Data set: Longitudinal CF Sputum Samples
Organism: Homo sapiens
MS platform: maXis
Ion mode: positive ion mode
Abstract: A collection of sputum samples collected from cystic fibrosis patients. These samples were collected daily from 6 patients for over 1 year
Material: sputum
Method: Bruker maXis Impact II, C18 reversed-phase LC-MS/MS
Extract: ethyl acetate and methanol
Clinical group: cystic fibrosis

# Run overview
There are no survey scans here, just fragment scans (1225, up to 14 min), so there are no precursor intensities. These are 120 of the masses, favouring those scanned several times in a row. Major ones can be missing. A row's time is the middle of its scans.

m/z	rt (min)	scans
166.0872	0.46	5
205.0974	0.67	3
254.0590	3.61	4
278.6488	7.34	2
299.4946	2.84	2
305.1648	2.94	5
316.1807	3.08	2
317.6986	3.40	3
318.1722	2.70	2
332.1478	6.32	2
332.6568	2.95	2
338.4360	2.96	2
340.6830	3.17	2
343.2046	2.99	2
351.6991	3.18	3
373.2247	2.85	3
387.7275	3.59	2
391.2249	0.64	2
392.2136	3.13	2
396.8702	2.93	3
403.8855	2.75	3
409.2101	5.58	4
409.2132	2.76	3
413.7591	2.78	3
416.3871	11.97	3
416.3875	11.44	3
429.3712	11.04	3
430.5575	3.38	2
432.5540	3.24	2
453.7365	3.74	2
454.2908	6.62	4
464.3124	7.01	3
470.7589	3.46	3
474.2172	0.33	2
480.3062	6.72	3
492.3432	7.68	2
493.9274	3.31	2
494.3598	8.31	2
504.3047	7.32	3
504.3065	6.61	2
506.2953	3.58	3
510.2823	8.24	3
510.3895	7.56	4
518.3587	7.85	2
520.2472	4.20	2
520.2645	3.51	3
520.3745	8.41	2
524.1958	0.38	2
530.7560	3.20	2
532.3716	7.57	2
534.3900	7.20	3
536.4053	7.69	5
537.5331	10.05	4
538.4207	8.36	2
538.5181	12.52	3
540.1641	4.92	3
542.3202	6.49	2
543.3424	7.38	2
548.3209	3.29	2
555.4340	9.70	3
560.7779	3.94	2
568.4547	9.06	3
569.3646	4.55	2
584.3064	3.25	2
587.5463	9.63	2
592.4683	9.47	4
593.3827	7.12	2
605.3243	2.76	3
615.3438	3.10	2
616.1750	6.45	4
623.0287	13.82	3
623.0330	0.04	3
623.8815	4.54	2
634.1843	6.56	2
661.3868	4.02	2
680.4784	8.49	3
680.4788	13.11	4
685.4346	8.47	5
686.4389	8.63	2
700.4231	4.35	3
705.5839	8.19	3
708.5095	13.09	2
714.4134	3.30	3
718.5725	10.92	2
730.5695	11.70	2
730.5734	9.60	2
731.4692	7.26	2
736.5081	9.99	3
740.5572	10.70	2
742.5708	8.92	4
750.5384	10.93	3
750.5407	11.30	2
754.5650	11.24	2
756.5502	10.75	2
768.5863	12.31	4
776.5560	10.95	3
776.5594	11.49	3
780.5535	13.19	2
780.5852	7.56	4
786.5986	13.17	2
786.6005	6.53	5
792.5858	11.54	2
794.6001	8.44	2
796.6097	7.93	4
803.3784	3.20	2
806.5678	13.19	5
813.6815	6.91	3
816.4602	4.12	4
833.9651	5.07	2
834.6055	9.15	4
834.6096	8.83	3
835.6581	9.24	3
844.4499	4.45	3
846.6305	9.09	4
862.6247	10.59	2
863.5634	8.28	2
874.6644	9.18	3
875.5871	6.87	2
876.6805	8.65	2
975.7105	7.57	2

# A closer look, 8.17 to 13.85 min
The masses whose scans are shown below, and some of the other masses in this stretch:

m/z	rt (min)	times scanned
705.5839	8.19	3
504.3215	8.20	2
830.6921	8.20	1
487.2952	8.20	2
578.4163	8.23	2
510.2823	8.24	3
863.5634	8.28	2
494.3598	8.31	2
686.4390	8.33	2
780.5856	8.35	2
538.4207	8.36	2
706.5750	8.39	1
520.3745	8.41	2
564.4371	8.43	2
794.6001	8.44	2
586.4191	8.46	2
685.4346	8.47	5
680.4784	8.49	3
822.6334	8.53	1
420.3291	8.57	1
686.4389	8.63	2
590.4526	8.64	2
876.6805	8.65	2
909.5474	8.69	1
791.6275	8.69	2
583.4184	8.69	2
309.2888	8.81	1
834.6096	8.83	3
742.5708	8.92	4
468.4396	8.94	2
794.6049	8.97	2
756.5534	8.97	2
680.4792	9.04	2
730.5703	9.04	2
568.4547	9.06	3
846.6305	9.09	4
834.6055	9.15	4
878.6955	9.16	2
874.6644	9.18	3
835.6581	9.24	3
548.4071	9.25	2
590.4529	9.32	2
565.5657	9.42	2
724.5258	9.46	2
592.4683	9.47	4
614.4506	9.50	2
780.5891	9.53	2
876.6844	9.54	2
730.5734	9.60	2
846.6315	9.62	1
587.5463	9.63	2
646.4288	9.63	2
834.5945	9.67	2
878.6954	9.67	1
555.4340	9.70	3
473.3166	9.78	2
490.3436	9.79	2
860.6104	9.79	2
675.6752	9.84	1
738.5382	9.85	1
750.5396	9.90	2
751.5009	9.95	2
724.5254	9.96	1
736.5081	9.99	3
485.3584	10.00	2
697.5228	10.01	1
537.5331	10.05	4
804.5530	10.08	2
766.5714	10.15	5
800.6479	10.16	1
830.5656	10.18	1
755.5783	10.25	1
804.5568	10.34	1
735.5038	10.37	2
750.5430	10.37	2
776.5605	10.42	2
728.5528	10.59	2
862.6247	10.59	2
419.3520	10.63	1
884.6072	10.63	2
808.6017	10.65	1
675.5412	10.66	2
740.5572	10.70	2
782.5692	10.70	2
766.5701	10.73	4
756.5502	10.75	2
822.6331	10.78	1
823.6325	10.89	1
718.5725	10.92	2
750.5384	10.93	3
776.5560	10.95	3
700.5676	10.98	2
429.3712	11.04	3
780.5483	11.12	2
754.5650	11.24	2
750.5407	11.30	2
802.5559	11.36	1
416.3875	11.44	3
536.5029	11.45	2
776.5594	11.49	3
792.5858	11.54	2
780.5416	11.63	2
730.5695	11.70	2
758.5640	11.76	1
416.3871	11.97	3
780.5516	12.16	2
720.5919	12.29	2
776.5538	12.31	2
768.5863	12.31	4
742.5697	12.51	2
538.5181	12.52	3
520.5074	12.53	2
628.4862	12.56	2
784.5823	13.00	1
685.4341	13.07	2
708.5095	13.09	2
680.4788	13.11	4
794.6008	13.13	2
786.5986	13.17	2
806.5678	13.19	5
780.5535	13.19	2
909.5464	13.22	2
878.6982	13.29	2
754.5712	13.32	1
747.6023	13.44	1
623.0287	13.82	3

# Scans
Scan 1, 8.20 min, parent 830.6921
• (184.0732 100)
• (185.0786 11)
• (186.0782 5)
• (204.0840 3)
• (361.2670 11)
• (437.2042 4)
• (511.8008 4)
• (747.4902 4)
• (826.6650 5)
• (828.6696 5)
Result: Lipid: PC O-40:1 (C48H96NO7P, [M+H]+).
Fragment ions: m/z 184.0732 C5H15NO4P+

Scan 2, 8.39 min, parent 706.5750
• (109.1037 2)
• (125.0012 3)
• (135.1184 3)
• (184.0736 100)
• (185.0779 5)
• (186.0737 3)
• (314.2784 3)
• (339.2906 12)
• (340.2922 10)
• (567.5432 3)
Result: ether phosphatidylcholine; PC O-31:0; C39H80NO7P; [M+H]+.
Fragment ions: m/z 184.0736 C5H15NO4P+; m/z 339.2906 C21H39O3+

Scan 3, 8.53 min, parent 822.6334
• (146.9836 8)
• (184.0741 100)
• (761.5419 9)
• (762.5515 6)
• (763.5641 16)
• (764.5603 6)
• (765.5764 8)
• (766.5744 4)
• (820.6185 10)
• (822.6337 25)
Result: Likely the lipid PC O-40:5 (C48H88NO7P, [M+H]+). A better scan would help confirm this. Confidence 0.71.
Fragment ions: m/z 146.9836 C4H4O4P+; m/z 184.0741 C5H15NO4P+; m/z 763.5641 C45H80O7P+ loss of C3H9N; m/z 764.5603 C44H79NO7P+ loss of C4H10; m/z 765.5764 C45H82O7P+ loss of C3H7N; m/z 822.6337 precursor

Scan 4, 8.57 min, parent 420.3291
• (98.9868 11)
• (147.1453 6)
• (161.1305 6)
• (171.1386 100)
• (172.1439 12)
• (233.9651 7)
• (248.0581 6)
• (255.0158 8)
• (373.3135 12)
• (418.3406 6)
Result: Best ion formula, uncertain: C22H46NO6+. A better scan would help confirm this. Confidence 0.72.
Possible structures for C22H42O6 [M+NH4]+ (probability): Triethylene glycol bis(2-ethylhexanoate), CCCCC(CC)C(=O)OCCOCCOCCOC(=O)C(CC)CCCC: 10%; none of these: 90%
Fragment ions: m/z 171.1386 C10H19O2+

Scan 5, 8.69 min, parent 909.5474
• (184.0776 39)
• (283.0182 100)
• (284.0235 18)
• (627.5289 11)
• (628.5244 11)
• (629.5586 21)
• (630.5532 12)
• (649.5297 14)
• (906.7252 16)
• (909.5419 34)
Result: Likely formula C47H83O13P ([M+Na]+, ion C47H83NaO13P+). A better scan would help confirm this. Confidence 0.86.
Fragment ions: m/z 283.0182 C6H13NaO9P+; m/z 909.5419 precursor

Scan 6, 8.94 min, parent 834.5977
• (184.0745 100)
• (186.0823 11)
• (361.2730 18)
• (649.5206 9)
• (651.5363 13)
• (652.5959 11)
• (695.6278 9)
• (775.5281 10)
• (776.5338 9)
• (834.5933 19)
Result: Likely formula C48H84NO8P ([M+H]+, ion C48H85NO8P+). Confidence 0.79.
Fragment ions: m/z 184.0745 C5H15NO4P+; m/z 361.2730 C23H37O3+; m/z 775.5281 C45H76O8P+ loss of C3H9N; m/z 834.5933 precursor

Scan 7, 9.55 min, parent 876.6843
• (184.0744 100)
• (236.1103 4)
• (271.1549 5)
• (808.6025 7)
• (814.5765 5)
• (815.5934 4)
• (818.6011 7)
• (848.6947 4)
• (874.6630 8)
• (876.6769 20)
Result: Likely formula C52H94NO7P ([M+H]+, ion C52H95NO7P+). A better scan would help confirm this. Confidence 0.78.
Fragment ions: m/z 184.0744 C5H15NO4P+; m/z 848.6947 C51H95NO6P+ loss of CO; m/z 876.6769 precursor

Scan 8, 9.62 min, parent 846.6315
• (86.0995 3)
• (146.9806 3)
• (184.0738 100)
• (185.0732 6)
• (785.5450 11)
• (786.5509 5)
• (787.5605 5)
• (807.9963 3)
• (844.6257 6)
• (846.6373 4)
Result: Tentatively the lipid PC O-42:7 (C50H88NO7P, [M+H]+). Confidence 0.66.
Fragment ions: m/z 184.0738 C5H15NO4P+; m/z 787.5605 C47H80O7P+ loss of C3H9N; m/z 846.6373 precursor

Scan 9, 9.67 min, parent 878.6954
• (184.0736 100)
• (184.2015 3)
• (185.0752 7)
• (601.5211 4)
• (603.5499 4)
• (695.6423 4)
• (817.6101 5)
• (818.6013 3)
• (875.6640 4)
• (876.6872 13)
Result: Likely formula C52H96NO7P ([M+H]+, ion C52H97NO7P+). Confidence 0.83.
Fragment ions: m/z 184.0736 C5H15NO4P+; m/z 601.5211 C39H69O4+; m/z 603.5499 C36H76O4P+

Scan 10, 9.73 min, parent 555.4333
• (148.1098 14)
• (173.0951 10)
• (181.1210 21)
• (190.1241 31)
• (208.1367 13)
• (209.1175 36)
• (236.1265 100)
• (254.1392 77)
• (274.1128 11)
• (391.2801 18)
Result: Best ion formula, uncertain: C31H59N2O6+. This ion alone may not settle the call. Confidence 0.69.
Fragment ions: m/z 190.1241 C12H16NO+; m/z 209.1175 C12H17O3+; m/z 254.1392 C13H20NO4+; m/z 391.2801 C19H39N2O6+ loss of C12H20

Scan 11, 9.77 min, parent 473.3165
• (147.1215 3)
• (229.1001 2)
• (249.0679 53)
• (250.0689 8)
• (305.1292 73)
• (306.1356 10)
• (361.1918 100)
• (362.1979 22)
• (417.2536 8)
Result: Likely formula C29H45O3P ([M+H]+, ion C29H46O3P+). Confidence 0.94. Class: Benzene and substituted derivatives.
Possible structures for C29H45O3P [M+H]+ (probability): CC(C)(C)c1ccc(OP(C)(=O)Oc2ccc(C(C)(C)C)cc2C(C)(C)C)c(C(C)(C)C)c1: 25%; bis(2,4-ditert-butylphenyl) methyl phosphite, COP(Oc1ccc(C(C)(C)C)cc1C(C)(C)C)Oc1ccc(C(C)(C)C)cc1C(C)(C)C: 14%; Cc1cc(C(C)(C)C)c(OP(O)Oc2ccc(C(C)(C)C)cc2C(C)(C)C)c(C(C)(C)C)c1: 11%; none of these: 50%
Fragment ions: m/z 249.0679 C13H14O3P+; m/z 305.1292 C17H22O3P+ loss of C12H24; m/z 361.1918 C21H30O3P+ loss of C8H16; m/z 417.2536 C25H38O3P+ loss of C4H8

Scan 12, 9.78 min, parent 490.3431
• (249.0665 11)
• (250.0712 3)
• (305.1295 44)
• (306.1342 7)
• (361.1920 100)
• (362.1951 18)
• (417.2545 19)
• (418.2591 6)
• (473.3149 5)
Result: Elutes with scan 11, and together they fit one molecule, C29H45O3P, as [M+H]+ there and [M+NH4]+ here. So this ion is probably C29H49NO3P+.
Possible structures for C29H45O3P [M+NH4]+ (probability): CC(C)(C)c1ccc(OP(C)(=O)Oc2ccc(C(C)(C)C)cc2C(C)(C)C)c(C(C)(C)C)c1: 24%; bis(2,4-ditert-butylphenyl) methyl phosphite, COP(Oc1ccc(C(C)(C)C)cc1C(C)(C)C)Oc1ccc(C(C)(C)C)cc1C(C)(C)C: 7%; none of these: 69%
Fragment ions: m/z 249.0665 C13H14O3P+; m/z 305.1295 C17H22O3P+ loss of C12H27N; m/z 361.1920 C21H30O3P+ loss of C8H19N; m/z 417.2545 C25H38O3P+ loss of C4H11N

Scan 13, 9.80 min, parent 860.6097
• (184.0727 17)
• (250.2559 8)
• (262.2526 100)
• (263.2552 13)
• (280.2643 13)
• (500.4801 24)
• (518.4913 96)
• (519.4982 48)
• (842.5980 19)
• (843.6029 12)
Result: Tentatively the lipid Hex2Cer 34:2;O2 (C46H85NO13, [M+H]+). Confidence 0.76.
Fragment ions: m/z 262.2526 C18H32N+; m/z 280.2643 C18H34NO+; m/z 518.4913 C34H64NO2+; m/z 842.5980 C46H84NO12+ loss of H2O; m/z 843.6029 C46H85NO12+•

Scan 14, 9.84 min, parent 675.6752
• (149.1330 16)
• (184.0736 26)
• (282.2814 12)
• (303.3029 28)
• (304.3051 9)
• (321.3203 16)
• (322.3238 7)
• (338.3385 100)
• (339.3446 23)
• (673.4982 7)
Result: Composition C44H87N2O2+; not identified further. A better scan would help confirm this.

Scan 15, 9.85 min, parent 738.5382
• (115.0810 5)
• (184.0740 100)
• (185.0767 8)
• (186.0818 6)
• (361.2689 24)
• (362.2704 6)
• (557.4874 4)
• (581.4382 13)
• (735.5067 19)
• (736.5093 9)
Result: Level 3: PC O-34:5 | C42H76NO7P | [M+H]+.
Fragment ions: m/z 184.0740 C5H15NO4P+

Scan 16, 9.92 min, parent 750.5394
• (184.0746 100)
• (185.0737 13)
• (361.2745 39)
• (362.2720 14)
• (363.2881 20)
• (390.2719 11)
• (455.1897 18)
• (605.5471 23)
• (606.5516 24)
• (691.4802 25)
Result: Composition C41H78NNaO7P+; not identified further. This ion alone may not settle the call. Confidence 0.96.
Fragment ions: m/z 361.2745 C23H37O3+

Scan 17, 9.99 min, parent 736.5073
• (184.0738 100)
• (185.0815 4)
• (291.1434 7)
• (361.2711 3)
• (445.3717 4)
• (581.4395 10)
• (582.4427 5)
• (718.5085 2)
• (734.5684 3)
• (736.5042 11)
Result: Best ion formula, uncertain: C38H75NO10P+. Confidence 0.72.
Fragment ions: m/z 184.0738 C5H15NO4P+; m/z 291.1434 C13H23O7+; m/z 581.4395 C34H61O7+

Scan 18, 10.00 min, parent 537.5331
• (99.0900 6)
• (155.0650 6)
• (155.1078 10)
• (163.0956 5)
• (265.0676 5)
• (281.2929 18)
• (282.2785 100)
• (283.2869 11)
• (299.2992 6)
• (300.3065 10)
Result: Tentatively N-[2-(hexadecanoylamino)ethyl]hexadecanamide, CCCCCCCCCCCCCCCC(=O)NCCNC(=O)CCCCCCCCCCCCCCC or a related isomer (C34H68N2O2, [M+H]+). A better scan would help confirm this. Confidence 0.53.
Fragment ions: m/z 155.1078 C9H15O2+; m/z 282.2785 C18H36NO+

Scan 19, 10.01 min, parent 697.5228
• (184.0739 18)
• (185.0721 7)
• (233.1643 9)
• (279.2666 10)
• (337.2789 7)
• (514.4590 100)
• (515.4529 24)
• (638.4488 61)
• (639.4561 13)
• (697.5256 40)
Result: Likely the lipid SM 32:1;O2 (C37H75N2O6P, [M+Na]+). Confidence 0.75.
Fragment ions: m/z 279.2666 C17H36NaO+; m/z 514.4590 C32H61NNaO2+ loss of C5H14NO4P; m/z 515.4529 C31H60N2NaO2+ loss of C6H15O4P; m/z 697.5256 precursor

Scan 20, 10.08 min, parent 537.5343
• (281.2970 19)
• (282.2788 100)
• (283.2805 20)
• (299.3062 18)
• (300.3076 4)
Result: Tentatively N-[2-(hexadecanoylamino)ethyl]hexadecanamide, CCCCCCCCCCCCCCCC(=O)NCCNC(=O)CCCCCCCCCCCCCCC or a related isomer (C34H68N2O2, [M+H]+). Confidence 0.59. Class: Fatty Acyls. A better scan would help confirm this.
Fragment ions: m/z 281.2970 C18H37N2+; m/z 282.2788 C18H36NO+; m/z 299.3062 C18H39N2O+

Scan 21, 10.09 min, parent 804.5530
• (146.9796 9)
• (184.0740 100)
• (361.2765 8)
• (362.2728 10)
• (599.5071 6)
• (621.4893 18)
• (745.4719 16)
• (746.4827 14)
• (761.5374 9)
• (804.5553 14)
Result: Likely formula C46H78NO8P ([M+H]+, ion C46H79NO8P+). Confidence 0.82.
Fragment ions: m/z 184.0740 C5H15NO4P+; m/z 804.5553 precursor

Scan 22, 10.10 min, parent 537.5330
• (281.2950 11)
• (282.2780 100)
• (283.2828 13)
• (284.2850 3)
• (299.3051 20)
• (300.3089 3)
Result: Tentatively N-[2-(hexadecanoylamino)ethyl]hexadecanamide, CCCCCCCCCCCCCCCC(=O)NCCNC(=O)CCCCCCCCCCCCCCC or a related isomer (C34H68N2O2, [M+H]+). Confidence 0.68. Class: Fatty Acyls.
Fragment ions: m/z 281.2950 C18H37N2+; m/z 282.2780 C18H36NO+; m/z 299.3051 C18H39N2O+

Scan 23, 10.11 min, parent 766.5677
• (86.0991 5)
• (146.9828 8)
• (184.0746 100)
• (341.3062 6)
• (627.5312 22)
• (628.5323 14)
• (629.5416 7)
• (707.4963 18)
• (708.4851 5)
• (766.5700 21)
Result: Best ion formula, uncertain: C44H81NO7P+. Confidence 0.66.
Fragment ions: m/z 184.0746 C5H15NO4P+; m/z 341.3062 C21H41O3+; m/z 628.5323 C40H70NO4+ loss of C4H11O3P; m/z 766.5700 precursor

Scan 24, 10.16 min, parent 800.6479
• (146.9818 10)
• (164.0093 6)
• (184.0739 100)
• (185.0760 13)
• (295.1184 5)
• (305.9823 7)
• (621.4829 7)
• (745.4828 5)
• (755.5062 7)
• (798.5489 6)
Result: Likely the lipid PC O-38:2 (C46H90NO7P, [M+H]+). Confidence 0.75.
Fragment ions: m/z 184.0739 C5H15NO4P+; m/z 621.4829 C34H70O7P+ loss of C12H21N

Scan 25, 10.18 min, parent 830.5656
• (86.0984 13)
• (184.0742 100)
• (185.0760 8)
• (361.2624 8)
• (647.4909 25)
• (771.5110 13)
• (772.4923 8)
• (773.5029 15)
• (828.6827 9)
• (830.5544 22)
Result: PC 40:8, C48H80NO8P, [M+H]+; phosphatidylcholine by its class-specific fragments.
Fragment ions: m/z 184.0742 C5H15NO4P+; m/z 772.4923 C44H71NO8P+ loss of C4H10; m/z 773.5029 C44H72NO8P+•

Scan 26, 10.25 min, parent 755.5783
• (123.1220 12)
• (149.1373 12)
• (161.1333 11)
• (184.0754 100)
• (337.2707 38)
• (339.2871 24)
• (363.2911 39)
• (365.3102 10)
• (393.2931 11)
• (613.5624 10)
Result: Fragments with one fitting formula: 161.1333 C12H17+.

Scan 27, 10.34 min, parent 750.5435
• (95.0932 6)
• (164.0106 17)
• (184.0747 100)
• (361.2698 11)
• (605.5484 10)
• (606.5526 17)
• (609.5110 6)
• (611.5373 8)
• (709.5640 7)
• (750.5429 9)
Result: Composition C43H77NO7P+; not identified further. Confidence 0.93. Class: Glycerophospholipids. A better scan would help confirm this.
Fragment ions: m/z 164.0106 C4H7NO4P+; m/z 184.0747 C5H15NO4P+; m/z 605.5484 C39H73O4+ loss of C4H4NO3P; m/z 611.5373 C41H71O3+ loss of C2H6NO4P; m/z 750.5429 precursor

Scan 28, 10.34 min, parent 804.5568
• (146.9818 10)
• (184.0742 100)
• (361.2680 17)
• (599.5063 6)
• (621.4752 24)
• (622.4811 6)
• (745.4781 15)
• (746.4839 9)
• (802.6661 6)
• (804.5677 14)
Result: Likely the lipid PC 38:7 (C46H78NO8P, [M+H]+). A better scan would help confirm this. Confidence 0.76.
Fragment ions: m/z 184.0742 C5H15NO4P+; m/z 599.5063 C39H67O4+; m/z 745.4781 C43H70O8P+ loss of C3H9N

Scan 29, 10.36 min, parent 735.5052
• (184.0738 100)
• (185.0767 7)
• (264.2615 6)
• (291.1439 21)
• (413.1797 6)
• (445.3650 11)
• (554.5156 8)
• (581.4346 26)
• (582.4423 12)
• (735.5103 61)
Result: Tentatively the lipid SM 36:7;O3 (C41H71N2O7P, [M+H]+). Confidence 0.62.
Fragment ions: m/z 184.0738 C5H15NO4P+; m/z 554.5156 C34H68NO4+ loss of C7H4NO3P; m/z 735.5103 precursor

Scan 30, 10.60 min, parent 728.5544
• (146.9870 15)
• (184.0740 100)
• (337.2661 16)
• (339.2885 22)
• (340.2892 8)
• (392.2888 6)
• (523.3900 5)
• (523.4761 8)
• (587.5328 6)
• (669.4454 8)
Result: Best ion formula, uncertain: C41H79NO7P+. Confidence 0.62.
Fragment ions: m/z 184.0740 C5H15NO4P+; m/z 339.2885 C21H39O3+; m/z 523.3900 C31H56O4P+; m/z 523.4761 C33H63O4+

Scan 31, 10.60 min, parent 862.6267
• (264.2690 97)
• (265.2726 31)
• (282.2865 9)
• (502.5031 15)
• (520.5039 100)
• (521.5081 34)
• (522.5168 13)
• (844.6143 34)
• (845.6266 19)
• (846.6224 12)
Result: Composition C46H88NO13+; not identified further. A better scan would help confirm this.

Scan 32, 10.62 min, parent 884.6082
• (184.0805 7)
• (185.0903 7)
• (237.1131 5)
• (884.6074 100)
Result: Best ion formula, uncertain: C46H87NNaO13+. This ion alone may not settle the call.

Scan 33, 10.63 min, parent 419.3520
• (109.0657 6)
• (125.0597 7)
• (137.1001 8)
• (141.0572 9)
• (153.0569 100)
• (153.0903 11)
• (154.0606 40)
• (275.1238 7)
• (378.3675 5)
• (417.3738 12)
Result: Best ion formula, uncertain: C27H47O3+. A better scan would help confirm this. Some main peaks are unassigned, so the spectrum may be mixed.

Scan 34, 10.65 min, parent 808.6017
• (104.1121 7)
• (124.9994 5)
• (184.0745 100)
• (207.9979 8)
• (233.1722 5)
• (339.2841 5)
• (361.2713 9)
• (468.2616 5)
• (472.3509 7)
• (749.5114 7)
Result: Best ion formula, uncertain: C43H87NO10P+. Confidence 0.70.
Fragment ions: m/z 124.9994 C2H6O4P+; m/z 184.0745 C5H15NO4P+

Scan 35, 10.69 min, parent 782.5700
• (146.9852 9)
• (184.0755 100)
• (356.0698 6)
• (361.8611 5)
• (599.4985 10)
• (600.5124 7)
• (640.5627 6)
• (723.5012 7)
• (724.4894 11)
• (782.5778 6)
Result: Likely formula C44H80NO8P ([M+H]+, ion C44H81NO8P+). Confidence 0.80.
Fragment ions: m/z 146.9852 C4H4O4P+; m/z 184.0755 C12H10NO+; m/z 723.5012 C41H72O8P+ loss of C3H9N; m/z 724.4894 C40H71NO8P+ loss of C4H10; m/z 782.5778 precursor

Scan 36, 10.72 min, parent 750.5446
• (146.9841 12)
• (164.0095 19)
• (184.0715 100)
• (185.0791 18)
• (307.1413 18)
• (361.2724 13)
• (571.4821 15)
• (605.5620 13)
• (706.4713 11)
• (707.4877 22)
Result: Best ion formula, uncertain: C43H77NO7P+. A better scan would help confirm this.

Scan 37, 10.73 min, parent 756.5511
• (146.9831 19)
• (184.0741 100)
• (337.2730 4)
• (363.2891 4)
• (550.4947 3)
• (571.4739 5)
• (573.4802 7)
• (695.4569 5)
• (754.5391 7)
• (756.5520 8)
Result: Likely formula C42H78NO8P ([M+H]+, ion C42H79NO8P+). Confidence 0.85.
Fragment ions: m/z 184.0741 C5H15NO4P+; m/z 571.4739 C37H63O4+; m/z 756.5520 precursor

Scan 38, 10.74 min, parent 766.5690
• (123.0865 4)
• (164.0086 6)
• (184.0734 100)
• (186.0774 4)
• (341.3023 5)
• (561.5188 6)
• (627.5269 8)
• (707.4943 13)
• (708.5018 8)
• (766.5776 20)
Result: Best ion formula, uncertain: C44H81NO7P+. Confidence 0.75.
Fragment ions: m/z 184.0734 C5H15NO4P+; m/z 708.5018 C40H71NO7P+ loss of C4H10; m/z 766.5776 precursor

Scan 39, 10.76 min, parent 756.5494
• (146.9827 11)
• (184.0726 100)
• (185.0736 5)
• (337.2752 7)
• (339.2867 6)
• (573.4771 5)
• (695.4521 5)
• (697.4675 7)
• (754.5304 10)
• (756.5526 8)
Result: Likely formula C42H78NO8P ([M+H]+, ion C42H79NO8P+). Confidence 0.83.
Fragment ions: m/z 184.0726 C5H15NO4P+; m/z 337.2752 C21H37O3+; m/z 756.5526 precursor

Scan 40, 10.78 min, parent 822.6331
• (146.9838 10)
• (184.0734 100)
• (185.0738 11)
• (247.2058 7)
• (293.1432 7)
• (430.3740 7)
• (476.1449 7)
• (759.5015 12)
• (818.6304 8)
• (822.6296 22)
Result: Likely formula C48H88NO7P ([M+H]+, ion C48H89NO7P+). Confidence 0.89.
Fragment ions: m/z 146.9838 C4H4O4P+; m/z 184.0734 C5H15NO4P+; m/z 247.2058 C17H27O+; m/z 822.6296 precursor

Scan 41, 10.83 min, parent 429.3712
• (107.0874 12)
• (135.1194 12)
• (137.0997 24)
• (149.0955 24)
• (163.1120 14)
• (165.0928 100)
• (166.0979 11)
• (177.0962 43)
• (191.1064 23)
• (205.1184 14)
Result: Best ion formula, uncertain: C29H49O2+. A better scan would help confirm this. Some main peaks are unassigned, so the spectrum may be mixed.

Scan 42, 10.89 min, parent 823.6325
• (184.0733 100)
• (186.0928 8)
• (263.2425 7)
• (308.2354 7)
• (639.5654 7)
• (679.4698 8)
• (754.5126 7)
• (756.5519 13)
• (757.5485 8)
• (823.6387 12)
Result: Tentatively the lipid PC O-40:5 (C48H88NO7P, [M+H]+). The selected precursor is its M+1 isotope peak. Confidence 0.57.

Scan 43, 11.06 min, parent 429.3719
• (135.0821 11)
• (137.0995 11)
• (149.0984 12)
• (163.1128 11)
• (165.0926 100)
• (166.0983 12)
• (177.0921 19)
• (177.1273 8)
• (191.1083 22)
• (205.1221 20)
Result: Composition C29H49O2+; not identified further. A better scan would help confirm this.

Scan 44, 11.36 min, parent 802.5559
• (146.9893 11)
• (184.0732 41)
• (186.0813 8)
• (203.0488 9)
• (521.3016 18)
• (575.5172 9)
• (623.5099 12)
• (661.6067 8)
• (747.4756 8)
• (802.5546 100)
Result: Best ion formula, uncertain: C43H81NO10P+.
Fragment ions: m/z 184.0732 C5H15NO4P+; m/z 802.5546 precursor

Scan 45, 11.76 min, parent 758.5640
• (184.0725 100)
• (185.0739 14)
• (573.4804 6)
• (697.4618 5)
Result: Likely the lipid PC 34:2 (C42H80NO8P, [M+H]+). Confidence 0.81.
Fragment ions: m/z 184.0725 C5H15NO4P+

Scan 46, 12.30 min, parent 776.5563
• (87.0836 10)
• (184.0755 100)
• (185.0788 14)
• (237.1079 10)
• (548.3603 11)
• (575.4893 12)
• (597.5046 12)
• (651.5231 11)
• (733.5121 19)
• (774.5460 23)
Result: Best ion formula, uncertain: C45H79NO7P+.
Fragment ions: m/z 184.0755 C12H10NO+

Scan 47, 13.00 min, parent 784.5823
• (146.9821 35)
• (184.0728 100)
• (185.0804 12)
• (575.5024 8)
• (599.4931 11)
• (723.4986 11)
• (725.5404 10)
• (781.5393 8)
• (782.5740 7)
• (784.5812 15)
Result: Likely formula C44H82NO8P ([M+H]+, ion C44H83NO8P+). Confidence 0.87.
Fragment ions: m/z 184.0728 C5H15NO4P+; m/z 185.0804 C9H13O4+; m/z 575.5024 C37H67O4+; m/z 725.5404 C41H76NO7P+•

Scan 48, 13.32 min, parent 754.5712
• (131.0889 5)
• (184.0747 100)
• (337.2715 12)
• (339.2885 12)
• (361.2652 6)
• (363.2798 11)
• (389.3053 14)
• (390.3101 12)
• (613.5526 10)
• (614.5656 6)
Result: Best ion formula, uncertain: C43H81NO7P+. Confidence 0.83. Class: Glycerophospholipids.
Fragment ions: m/z 184.0747 C5H15NO4P+; m/z 339.2885 C21H39O3+; m/z 389.3053 C25H41O3+; m/z 613.5526 C41H73O3+ loss of C2H8NO4P; m/z 614.5656 C37H77NO3P+ loss of C6H4O4

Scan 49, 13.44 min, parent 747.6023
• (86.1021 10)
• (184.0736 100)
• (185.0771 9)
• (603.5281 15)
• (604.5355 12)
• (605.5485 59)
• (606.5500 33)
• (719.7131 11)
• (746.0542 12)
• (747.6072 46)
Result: Best ion formula, uncertain: C41H84N2O7P+. A better scan would help confirm this. Confidence 0.75.
Fragment ions: m/z 184.0736 C5H15NO4P+; m/z 747.6072 precursor

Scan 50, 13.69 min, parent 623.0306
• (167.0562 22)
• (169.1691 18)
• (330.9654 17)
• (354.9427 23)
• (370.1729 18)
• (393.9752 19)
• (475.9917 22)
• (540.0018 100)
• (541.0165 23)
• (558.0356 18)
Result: Fragments with one fitting formula: 169.1691 C10H21N2+.

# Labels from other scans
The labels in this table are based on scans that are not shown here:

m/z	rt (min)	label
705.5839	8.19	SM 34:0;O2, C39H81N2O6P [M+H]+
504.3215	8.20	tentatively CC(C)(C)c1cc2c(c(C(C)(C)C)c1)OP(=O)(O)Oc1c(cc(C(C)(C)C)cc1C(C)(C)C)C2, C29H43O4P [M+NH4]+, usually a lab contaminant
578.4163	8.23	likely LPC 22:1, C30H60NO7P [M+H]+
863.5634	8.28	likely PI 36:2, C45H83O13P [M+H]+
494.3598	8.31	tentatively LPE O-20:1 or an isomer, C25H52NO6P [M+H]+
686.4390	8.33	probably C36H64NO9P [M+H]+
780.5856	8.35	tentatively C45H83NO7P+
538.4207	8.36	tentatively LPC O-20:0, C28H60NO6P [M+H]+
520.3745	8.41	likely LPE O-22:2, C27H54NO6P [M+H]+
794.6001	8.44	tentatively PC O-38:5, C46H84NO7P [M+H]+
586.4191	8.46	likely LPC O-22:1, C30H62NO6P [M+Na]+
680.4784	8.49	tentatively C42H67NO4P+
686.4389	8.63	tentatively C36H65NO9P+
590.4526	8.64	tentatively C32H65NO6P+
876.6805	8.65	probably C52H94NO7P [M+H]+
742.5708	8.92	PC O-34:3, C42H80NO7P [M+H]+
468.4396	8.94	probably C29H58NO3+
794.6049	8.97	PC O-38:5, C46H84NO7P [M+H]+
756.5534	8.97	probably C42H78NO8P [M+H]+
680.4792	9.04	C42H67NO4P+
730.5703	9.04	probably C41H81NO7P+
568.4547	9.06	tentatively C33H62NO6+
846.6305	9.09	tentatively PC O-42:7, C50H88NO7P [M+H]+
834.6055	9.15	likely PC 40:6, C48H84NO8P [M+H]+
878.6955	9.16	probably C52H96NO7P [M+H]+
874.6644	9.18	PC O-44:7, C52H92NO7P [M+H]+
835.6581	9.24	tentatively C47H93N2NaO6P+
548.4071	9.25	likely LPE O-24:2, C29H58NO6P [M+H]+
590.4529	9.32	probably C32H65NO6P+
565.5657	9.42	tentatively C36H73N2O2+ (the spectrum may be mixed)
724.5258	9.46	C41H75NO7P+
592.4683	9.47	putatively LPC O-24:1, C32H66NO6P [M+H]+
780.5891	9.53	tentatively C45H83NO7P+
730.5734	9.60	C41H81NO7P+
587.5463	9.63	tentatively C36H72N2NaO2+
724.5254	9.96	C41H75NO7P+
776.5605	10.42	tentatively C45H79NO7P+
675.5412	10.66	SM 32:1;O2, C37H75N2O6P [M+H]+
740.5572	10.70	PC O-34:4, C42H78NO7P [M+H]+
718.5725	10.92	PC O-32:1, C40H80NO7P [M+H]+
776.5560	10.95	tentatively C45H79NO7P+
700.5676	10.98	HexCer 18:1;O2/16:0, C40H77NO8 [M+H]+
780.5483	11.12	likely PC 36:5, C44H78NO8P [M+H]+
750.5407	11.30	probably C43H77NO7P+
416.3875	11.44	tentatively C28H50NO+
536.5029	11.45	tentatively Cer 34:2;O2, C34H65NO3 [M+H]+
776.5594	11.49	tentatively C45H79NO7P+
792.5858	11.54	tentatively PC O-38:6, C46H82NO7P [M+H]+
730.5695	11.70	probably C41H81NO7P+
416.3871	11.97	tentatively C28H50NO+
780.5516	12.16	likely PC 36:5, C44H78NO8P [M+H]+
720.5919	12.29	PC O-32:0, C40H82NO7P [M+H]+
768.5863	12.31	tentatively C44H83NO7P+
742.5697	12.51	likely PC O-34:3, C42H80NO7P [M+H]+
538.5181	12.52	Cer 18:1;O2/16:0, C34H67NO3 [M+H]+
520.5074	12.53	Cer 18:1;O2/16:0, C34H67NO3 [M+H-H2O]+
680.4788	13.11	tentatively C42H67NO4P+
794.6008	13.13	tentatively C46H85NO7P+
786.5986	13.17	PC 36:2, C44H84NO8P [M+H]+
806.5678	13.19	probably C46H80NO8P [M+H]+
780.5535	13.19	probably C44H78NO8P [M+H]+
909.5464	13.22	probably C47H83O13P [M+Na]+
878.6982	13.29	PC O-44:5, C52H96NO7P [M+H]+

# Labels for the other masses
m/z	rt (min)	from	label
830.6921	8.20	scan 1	PC O-40:1, C48H96NO7P [M+H]+
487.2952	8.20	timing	probably [M+H]+ of the molecule that gives 504.3215 (C29H43O4P), usually a lab contaminant
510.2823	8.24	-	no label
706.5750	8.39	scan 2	PC O-31:0, C39H80NO7P [M+H]+
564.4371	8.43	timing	probably [M+H]+ of the molecule that gives 586.4191 (likely LPC O-22:1)
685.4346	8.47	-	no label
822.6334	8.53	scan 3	likely PC O-40:5, C48H88NO7P [M+H]+
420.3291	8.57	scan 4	tentatively C22H46NO6+
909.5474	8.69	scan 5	probably C47H83O13P [M+Na]+
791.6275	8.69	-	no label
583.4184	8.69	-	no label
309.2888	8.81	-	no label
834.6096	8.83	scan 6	probably C48H84NO8P [M+H]+
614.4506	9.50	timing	probably [M+Na]+ of the molecule that gives 592.4683 (putatively LPC O-24:1)
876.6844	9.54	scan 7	probably C52H94NO7P [M+H]+
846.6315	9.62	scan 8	tentatively PC O-42:7, C50H88NO7P [M+H]+
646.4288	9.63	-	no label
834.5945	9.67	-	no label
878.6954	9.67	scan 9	probably C52H96NO7P [M+H]+
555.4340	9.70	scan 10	tentatively C31H59N2O6+
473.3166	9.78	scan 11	probably C29H45O3P [M+H]+
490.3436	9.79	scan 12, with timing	probably [M+NH4]+ of the molecule that gives 473.3166 (C29H45O3P)
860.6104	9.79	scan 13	tentatively Hex2Cer 34:2;O2, C46H85NO13 [M+H]+
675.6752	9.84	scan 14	probably C44H87N2O2+
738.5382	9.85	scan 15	PC O-34:5, C42H76NO7P [M+H]+
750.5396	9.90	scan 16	probably C41H78NNaO7P+
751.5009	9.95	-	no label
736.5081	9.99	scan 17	tentatively C38H75NO10P+
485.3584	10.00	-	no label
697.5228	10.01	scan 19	likely SM 32:1;O2, C37H75N2O6P [M+Na]+
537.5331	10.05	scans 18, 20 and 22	tentatively N-[2-(hexadecanoylamino)ethyl]hexadecanamide or an isomer, C34H68N2O2 [M+H]+, usually a lab contaminant
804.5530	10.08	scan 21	probably C46H78NO8P [M+H]+
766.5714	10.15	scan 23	tentatively C44H81NO7P+
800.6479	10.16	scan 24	likely PC O-38:2, C46H90NO7P [M+H]+
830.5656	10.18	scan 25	PC 40:8, C48H80NO8P [M+H]+
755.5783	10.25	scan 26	no label
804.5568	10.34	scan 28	likely PC 38:7, C46H78NO8P [M+H]+
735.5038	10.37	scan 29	tentatively SM 36:7;O3, C41H71N2O7P [M+H]+
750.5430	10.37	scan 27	probably C43H77NO7P+
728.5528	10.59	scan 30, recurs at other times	tentatively C41H79NO7P+ (perhaps background, or a peak's tail)
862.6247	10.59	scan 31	probably C46H88NO13+
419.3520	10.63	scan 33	tentatively C27H47O3+ (the spectrum may be mixed)
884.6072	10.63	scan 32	tentatively C46H87NNaO13+
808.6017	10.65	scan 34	tentatively C43H87NO10P+
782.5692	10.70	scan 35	probably C44H80NO8P [M+H]+
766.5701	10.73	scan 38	tentatively C44H81NO7P+
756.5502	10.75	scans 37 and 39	probably C42H78NO8P [M+H]+
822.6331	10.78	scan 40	probably C48H88NO7P [M+H]+
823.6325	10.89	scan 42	perhaps an isotope peak of C48H89NO7P+
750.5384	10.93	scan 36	tentatively C43H77NO7P+
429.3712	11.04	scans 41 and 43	tentatively C29H49O2+ (the spectrum may be mixed)
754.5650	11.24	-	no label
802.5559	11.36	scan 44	tentatively C43H81NO10P+
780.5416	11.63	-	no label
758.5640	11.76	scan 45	likely PC 34:2, C42H80NO8P [M+H]+
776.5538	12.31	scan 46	tentatively C45H79NO7P+
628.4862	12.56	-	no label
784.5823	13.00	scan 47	probably C44H82NO8P [M+H]+
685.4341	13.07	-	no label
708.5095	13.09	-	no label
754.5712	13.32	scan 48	tentatively C43H81NO7P+
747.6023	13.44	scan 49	tentatively C41H84N2O7P+
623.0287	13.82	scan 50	no label

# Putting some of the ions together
- At 8.20 min, 2 masses probably come from one molecule, tentatively CC(C)(C)c1cc2c(c(C(C)(C)C)c1)OP(=O)(O)Oc1c(cc(C(C)(C)C)cc1C(C)(C)C)C2 (C29H43O4P), usually a lab contaminant: 504.3215 [M+NH4]+ and 487.2952 [M+H]+.
- At 8.46 min, 2 masses probably come from one molecule, likely LPC O-22:1 (C30H62NO6P): 586.4191 [M+Na]+ and 564.4371 [M+H]+.
- At 9.47 min, 2 masses probably come from one molecule, putatively LPC O-24:1 (C32H66NO6P): 592.4683 [M+H]+ and 614.4506 [M+Na]+.
- At 9.78 min, 2 masses probably come from one molecule, C29H45O3P: 473.3166 [M+H]+ and 490.3436 [M+NH4]+.